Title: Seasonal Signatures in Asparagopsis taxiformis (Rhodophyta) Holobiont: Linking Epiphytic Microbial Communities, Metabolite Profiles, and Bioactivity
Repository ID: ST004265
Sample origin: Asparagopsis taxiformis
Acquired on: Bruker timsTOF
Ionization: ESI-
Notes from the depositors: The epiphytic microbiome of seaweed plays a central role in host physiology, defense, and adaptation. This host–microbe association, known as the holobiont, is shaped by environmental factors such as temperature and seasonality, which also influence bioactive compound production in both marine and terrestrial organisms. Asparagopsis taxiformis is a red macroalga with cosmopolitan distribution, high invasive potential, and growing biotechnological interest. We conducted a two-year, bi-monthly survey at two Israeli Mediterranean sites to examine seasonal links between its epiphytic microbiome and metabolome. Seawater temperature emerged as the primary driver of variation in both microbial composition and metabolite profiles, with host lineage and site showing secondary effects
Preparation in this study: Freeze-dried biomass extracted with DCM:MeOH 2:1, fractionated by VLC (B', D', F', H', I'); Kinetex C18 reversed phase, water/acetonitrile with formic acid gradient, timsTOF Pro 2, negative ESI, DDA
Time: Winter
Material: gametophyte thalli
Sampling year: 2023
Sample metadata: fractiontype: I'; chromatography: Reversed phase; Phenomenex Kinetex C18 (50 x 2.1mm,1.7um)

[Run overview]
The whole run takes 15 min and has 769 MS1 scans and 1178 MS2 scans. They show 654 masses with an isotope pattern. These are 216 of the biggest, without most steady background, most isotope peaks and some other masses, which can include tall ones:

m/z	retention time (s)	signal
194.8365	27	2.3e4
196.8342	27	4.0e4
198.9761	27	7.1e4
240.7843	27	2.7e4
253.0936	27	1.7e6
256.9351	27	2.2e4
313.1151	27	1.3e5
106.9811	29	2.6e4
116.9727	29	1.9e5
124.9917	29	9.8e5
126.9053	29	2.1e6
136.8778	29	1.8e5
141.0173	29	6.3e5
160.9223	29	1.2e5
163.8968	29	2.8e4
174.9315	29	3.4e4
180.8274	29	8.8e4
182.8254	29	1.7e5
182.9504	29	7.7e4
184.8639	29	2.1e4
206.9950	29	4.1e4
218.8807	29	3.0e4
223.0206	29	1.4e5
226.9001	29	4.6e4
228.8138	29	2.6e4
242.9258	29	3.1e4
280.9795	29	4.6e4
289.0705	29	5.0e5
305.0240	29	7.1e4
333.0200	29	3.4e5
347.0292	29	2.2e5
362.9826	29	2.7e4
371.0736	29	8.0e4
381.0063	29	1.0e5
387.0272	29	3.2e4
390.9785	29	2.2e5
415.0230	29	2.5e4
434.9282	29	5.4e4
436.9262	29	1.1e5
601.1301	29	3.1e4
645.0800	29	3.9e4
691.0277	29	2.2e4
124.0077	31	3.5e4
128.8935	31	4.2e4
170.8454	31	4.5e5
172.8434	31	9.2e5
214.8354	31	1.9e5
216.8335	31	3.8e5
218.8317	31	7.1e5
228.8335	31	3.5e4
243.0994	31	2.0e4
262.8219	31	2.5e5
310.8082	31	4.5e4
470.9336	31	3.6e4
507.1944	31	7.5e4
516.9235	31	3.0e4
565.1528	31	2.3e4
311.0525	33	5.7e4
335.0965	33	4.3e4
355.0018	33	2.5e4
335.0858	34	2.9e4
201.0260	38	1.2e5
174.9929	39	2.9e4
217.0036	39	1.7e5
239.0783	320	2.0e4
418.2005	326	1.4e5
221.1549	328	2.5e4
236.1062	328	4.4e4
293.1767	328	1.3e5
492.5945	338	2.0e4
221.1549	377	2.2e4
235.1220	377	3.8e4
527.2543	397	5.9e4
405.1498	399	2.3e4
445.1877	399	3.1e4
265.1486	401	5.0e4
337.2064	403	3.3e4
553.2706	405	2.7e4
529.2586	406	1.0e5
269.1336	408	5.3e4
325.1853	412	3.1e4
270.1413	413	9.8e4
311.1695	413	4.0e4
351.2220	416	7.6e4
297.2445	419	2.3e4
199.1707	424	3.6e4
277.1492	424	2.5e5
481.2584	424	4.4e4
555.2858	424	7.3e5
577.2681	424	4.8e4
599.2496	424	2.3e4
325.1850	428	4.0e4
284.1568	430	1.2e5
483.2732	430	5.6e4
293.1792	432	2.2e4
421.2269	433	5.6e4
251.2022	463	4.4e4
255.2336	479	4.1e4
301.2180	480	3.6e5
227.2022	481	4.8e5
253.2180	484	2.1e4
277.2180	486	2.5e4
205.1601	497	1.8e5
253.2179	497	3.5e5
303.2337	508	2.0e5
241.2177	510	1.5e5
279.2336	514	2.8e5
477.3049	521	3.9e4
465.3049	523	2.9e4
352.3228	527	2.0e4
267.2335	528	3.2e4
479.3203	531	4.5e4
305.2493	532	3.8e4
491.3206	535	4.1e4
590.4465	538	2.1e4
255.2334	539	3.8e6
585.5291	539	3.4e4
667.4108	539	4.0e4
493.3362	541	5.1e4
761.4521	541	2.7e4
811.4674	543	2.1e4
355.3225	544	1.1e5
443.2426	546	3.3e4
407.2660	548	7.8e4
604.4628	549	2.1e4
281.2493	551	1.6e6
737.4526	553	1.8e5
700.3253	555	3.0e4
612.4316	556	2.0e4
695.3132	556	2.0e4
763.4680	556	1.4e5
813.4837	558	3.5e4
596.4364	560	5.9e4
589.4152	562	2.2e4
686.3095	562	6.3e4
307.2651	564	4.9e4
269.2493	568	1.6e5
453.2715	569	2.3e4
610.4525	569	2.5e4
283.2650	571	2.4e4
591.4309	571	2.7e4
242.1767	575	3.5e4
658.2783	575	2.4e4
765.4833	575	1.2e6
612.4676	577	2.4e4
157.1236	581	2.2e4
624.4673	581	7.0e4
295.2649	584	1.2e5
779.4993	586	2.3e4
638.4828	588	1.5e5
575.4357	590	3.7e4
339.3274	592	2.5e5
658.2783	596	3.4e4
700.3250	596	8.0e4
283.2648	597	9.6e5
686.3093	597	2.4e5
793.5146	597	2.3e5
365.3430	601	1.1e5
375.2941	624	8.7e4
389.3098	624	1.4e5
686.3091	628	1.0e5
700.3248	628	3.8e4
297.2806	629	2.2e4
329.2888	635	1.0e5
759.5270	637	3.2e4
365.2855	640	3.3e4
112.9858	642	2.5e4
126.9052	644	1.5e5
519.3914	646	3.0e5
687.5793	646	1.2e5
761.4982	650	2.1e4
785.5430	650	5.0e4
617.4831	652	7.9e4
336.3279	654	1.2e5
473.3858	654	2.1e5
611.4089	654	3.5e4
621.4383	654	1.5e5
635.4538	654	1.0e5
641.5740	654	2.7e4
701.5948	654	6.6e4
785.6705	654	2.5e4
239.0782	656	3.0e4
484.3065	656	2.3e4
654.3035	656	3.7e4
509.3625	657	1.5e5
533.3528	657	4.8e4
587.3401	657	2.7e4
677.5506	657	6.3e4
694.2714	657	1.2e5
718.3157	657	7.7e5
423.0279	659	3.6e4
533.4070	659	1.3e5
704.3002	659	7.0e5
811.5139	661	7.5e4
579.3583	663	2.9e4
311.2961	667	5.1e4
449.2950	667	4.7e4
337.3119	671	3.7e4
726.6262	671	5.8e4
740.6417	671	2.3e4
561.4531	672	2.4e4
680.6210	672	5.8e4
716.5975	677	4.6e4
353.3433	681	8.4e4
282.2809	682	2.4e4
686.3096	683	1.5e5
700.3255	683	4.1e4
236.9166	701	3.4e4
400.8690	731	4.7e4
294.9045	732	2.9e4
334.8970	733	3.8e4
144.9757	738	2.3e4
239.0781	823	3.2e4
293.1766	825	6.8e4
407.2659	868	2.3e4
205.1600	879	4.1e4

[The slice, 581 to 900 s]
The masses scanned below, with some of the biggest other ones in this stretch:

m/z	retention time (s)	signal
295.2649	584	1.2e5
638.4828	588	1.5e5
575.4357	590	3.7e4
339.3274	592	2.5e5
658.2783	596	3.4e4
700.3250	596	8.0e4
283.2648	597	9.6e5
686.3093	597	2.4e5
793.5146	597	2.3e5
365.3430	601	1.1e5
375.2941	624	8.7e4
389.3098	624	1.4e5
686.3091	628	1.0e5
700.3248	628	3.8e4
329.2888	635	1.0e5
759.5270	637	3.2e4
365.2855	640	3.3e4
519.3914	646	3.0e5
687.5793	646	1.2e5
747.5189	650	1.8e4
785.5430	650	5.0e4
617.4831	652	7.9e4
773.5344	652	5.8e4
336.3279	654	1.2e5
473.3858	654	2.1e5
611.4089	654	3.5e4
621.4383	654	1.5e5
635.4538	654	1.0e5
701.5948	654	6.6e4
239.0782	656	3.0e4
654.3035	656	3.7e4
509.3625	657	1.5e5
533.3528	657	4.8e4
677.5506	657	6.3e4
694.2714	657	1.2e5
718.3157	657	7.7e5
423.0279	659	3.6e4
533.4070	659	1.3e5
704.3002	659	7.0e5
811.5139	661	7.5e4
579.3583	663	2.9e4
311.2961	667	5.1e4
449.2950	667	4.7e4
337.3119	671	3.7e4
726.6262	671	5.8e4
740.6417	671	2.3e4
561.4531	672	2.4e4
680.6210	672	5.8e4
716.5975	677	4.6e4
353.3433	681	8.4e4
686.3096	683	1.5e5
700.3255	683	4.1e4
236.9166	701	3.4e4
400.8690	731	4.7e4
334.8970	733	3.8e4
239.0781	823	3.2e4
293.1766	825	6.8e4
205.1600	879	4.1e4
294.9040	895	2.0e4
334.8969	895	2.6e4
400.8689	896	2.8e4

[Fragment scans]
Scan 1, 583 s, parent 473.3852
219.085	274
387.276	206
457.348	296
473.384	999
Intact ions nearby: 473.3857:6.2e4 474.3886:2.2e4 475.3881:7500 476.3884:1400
Best ion formula, uncertain: C27H53O6-. This ion alone may not settle the call.

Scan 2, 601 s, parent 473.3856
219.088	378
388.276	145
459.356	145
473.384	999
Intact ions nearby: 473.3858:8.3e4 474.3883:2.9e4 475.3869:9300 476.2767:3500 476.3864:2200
Best ion formula, uncertain: C27H53O6-. This ion alone may not settle the call. Confidence 0.75.

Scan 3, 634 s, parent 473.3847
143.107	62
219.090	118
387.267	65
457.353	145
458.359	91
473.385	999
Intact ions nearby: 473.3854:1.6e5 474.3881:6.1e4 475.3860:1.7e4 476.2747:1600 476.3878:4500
Best ion formula, uncertain: C27H53O6-. A better scan would help confirm this.

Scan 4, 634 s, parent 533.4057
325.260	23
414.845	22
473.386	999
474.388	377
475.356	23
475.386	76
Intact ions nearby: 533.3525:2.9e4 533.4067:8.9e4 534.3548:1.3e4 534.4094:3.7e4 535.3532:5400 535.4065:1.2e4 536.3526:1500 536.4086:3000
Best ion formula, uncertain: C29H57O8-. This ion alone may not settle the call. Confidence 0.57.

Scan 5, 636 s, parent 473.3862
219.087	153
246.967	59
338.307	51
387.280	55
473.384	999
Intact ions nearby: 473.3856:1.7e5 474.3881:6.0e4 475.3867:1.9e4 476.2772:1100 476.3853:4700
Appears at about the same time as scan 4, and together they fit one molecule, C27H54O6, as [M+CH3COO]- there and [M-H]- here. So this ion is probably C27H53O6-.

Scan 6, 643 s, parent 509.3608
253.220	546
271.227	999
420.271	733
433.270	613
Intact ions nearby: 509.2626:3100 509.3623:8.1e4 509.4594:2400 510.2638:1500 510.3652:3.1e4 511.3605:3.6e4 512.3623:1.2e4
Comes out with scan 4, and the two masses fit one molecule, C27H54O6, as [M+CH3COO]- there and [M+Cl]- here. So this ion is probably C27H54ClO6-.

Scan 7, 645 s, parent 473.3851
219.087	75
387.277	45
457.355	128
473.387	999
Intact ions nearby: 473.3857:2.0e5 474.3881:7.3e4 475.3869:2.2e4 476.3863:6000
Appears at about the same time as scan 4, and together they fit one molecule, C27H54O6, as [M+CH3COO]- there and [M-H]- here. So this ion is probably C27H53O6-.

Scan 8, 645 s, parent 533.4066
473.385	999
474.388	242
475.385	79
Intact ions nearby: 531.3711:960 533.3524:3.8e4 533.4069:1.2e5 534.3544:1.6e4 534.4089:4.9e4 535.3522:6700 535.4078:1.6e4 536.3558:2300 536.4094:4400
Mass differences fit C2H4O2 to 473.385. Candidate ion formulas, none certain: C29H57O8- 0.47.

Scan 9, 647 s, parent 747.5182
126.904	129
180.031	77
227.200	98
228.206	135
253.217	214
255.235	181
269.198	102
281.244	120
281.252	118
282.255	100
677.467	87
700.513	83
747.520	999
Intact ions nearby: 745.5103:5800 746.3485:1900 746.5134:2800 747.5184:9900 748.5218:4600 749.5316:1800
Best ion formula, uncertain: C40H76O10P-. A better scan would help confirm this.

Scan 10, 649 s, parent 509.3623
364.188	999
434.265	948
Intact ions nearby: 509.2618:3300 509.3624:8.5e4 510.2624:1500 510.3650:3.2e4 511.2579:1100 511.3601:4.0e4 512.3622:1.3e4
This mass peaks at the same time as that of scan 4, and together they fit one molecule, C27H54O6, as [M+CH3COO]- there and [M+Cl]- here. Without that clue: Best ion formula, uncertain: C33H49O4-. A better scan would help confirm this. Some main peaks are unassigned, so the spectrum may be mixed.

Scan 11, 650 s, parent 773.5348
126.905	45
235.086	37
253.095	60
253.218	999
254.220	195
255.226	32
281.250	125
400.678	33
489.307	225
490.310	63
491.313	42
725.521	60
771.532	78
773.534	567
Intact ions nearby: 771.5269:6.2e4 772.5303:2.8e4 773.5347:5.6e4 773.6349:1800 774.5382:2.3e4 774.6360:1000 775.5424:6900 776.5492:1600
C42H78O10P-; most likely C42H79O10P as [M-H]-. No structure assigned. Confidence 0.78. Class: Glycerophospholipids.

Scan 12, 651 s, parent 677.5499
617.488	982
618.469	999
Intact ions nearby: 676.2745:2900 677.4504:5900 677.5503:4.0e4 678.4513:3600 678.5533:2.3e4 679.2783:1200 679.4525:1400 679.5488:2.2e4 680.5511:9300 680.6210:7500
Reads as inorganic or metal-containing ion. A better scan would help confirm this. Confidence 0.78.

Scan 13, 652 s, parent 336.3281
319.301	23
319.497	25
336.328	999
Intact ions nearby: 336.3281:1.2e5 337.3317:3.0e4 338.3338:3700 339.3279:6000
Mass differences fit NH3 to 319.301. Best ion formula, uncertain: C22H42NO-. This ion alone may not settle the call.

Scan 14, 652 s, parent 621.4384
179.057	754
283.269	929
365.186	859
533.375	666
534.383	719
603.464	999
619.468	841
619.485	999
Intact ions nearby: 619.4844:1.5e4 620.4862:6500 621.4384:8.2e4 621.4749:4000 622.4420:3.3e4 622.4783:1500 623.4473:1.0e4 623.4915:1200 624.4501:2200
Best ion formula, uncertain: C36H61O8-. A better scan would help confirm this. Some main peaks are unassigned, so the spectrum may be mixed.

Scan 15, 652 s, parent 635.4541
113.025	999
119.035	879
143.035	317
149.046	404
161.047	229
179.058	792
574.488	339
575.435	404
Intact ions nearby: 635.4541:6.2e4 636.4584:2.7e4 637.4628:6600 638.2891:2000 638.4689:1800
Peaks explained: 119.035 C4H7O4-, 113.025 C5H5O3-. [M+CH3COO]- of C35H60O6; a weak lead is Daucosterol, CCC(CCC(C)C1CCC2C3CC=C4CC(OC5OC(CO)C(O)C(O)C5O)CCC4(C)C3CCC12C)C(C)C or something close to it. Confidence 0.69.
Structure candidates for C35H60O6 [M+CH3COO]-, most likely first: Daucosterol, CCC(CCC(C)C1CCC2C3CC=C4CC(OC5OC(CO)C(O)C(O)C5O)CCC4(C)C3CCC12C)C(C)C: 37% | CCC(CCC(C)C1CCC2C3CC=C4CC(OC5OC(CO)C(O)C(O)C5O)CCC4(C)C3CC(C)C12)C(C)C: 4% | CCC(CCC(C)C1CCC2(C)C3CC=C4CC(OC5OC(CO)C(O)C(O)C5O)CCC4C3CCC12C)C(C)C: 3% | something else: 56%

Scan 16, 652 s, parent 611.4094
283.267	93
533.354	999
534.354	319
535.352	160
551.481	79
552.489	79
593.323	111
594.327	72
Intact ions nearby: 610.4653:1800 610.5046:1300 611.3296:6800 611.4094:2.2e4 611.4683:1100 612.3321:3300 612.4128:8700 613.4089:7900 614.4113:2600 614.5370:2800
Appears at about the same time as scan 15, and together they fit one molecule, C35H60O6, as [M+CH3COO]- there and [M+Cl]- here. The ion is then C35H60ClO6-.

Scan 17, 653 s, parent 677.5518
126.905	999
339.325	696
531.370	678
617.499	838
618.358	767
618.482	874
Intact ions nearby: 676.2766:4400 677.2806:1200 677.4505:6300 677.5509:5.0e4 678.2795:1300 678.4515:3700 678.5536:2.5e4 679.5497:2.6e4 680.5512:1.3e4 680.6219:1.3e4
Reads as inorganic or metal-containing ion. A better scan would help confirm this. Confidence 0.78.

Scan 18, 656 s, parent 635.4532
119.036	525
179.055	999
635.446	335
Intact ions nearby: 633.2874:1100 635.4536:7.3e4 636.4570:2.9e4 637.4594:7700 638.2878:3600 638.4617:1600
Assigned product ions: 179.055 C6H11O6-, 119.036 C4H7O4-. [M+CH3COO]- of C35H60O6; a weak lead is Daucosterol, CCC(CCC(C)C1CCC2C3CC=C4CC(OC5OC(CO)C(O)C(O)C5O)CCC4(C)C3CCC12C)C(C)C or something close to it. Confidence 0.52. Class: Steroids and steroid derivatives.

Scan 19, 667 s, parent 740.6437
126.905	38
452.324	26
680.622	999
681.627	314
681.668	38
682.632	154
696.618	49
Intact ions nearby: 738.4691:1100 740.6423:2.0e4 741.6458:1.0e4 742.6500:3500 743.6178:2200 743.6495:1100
Assigned product ions: 696.618 C42H82NO6-, 680.622 C42H82NO5-. Lipid Cer 42:1;O4 (C42H83NO5, [M+CH3COO]-); chains and positions are not fixed. Confidence 0.99.

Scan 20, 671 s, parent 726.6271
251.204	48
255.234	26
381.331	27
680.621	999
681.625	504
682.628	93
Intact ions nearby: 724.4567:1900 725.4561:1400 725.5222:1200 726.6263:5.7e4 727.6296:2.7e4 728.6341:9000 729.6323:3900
Elutes with scan 19, and the two masses fit one molecule, C42H83NO5, as [M+CH3COO]- there and [M+HCOO]- here. The ion is then C43H84NO7-.

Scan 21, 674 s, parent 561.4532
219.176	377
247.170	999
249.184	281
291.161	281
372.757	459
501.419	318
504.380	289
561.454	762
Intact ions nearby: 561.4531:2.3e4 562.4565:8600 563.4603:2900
Best ion formula, uncertain: C35H61O5-. A better scan would help confirm this. Confidence 0.70.

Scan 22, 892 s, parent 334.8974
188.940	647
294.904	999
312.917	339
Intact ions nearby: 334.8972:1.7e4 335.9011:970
Reads as inorganic or metal-containing ion. Confidence 0.80.

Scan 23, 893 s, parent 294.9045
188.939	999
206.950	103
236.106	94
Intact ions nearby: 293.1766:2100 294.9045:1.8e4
Reads as inorganic or metal-containing ion. A better scan would help confirm this. Confidence 0.78.

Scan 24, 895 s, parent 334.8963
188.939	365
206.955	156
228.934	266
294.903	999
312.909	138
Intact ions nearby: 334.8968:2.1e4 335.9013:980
Reads as inorganic or metal-containing ion. Confidence 0.80.

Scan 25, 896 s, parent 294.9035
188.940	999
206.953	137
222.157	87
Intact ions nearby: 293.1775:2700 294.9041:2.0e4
Reads as inorganic or metal-containing ion. A better scan would help confirm this. Confidence 0.78.

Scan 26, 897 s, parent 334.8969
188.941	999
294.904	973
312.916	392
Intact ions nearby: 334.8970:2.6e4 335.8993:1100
Reads as inorganic or metal-containing ion. Confidence 0.80.

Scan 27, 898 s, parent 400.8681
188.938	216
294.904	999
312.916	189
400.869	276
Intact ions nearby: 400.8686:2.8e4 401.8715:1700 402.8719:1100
Reads as inorganic or metal-containing ion. Confidence 0.80.

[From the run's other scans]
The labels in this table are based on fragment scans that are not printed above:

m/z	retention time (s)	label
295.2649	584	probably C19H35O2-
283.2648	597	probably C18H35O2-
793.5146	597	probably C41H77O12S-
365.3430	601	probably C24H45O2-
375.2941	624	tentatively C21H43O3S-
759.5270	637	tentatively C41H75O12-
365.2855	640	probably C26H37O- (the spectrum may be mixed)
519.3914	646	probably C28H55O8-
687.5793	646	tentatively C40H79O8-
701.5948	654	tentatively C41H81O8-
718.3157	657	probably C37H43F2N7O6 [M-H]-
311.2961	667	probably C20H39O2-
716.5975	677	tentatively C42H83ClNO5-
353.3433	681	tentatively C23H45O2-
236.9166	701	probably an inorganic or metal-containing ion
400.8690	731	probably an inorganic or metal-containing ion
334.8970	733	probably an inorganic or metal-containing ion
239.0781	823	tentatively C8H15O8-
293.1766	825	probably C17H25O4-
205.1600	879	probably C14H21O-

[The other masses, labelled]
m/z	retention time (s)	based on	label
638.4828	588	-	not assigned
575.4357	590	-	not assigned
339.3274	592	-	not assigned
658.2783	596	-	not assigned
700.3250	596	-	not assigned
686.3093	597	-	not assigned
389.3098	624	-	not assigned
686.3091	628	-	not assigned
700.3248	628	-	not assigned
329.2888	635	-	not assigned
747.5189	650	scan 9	tentatively C40H76O10P-
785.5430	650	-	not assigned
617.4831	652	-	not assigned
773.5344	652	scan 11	probably C42H79O10P [M-H]-
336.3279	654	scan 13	tentatively C22H42NO-
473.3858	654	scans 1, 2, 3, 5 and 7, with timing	probably [M-H]- of the molecule that gives 533.4070 (tentatively C27H54O6)
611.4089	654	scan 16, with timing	probably [M+Cl]- of the molecule that gives 635.4538 (tentatively Daucosterol or an isomer)
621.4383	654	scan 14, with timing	probably [M+HCOO]- of the molecule that gives 635.4538 (tentatively Daucosterol or an isomer)
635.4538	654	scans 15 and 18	tentatively Daucosterol or an isomer, C35H60O6 [M+CH3COO]-
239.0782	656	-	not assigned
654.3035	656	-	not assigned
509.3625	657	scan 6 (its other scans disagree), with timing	probably [M+Cl]- of the molecule that gives 533.4070 (tentatively C27H54O6)
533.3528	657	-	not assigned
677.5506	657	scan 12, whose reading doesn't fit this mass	not assigned
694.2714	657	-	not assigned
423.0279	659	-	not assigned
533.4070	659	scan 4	tentatively C29H57O8-, which with 473.3858 and 509.3625 fits [M+CH3COO]- of C27H54O6
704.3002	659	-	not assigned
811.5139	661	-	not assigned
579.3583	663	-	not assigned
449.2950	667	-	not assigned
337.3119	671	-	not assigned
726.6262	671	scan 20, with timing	probably [M+HCOO]- of the molecule that gives 740.6417 (Cer 42:1;O4)
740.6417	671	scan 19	Cer 42:1;O4, C42H83NO5 [M+CH3COO]-
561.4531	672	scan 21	tentatively C35H61O5-
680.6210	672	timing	probably [M-H]- of the molecule that gives 740.6417 (Cer 42:1;O4)
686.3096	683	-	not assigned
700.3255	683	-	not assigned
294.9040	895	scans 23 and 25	probably an inorganic or metal-containing ion
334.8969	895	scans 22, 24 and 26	probably an inorganic or metal-containing ion
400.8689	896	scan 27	probably an inorganic or metal-containing ion

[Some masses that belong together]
- At 654 s, 3 masses probably come from one molecule, tentatively Daucosterol or an isomer (C35H60O6): 635.4538 [M+CH3COO]-, 621.4383 [M+HCOO]- and 611.4089 [M+Cl]-.
- At 659 s, 3 masses probably come from one molecule, C27H54O6: 533.4070 [M+CH3COO]-, 473.3858 [M-H]- and 509.3625 [M+Cl]-.
- At 671 s, 3 masses probably come from one molecule, Cer 42:1;O4 (C42H83NO5): 740.6417 [M+CH3COO]-, 680.6210 [M-H]- and 726.6262 [M+HCOO]-.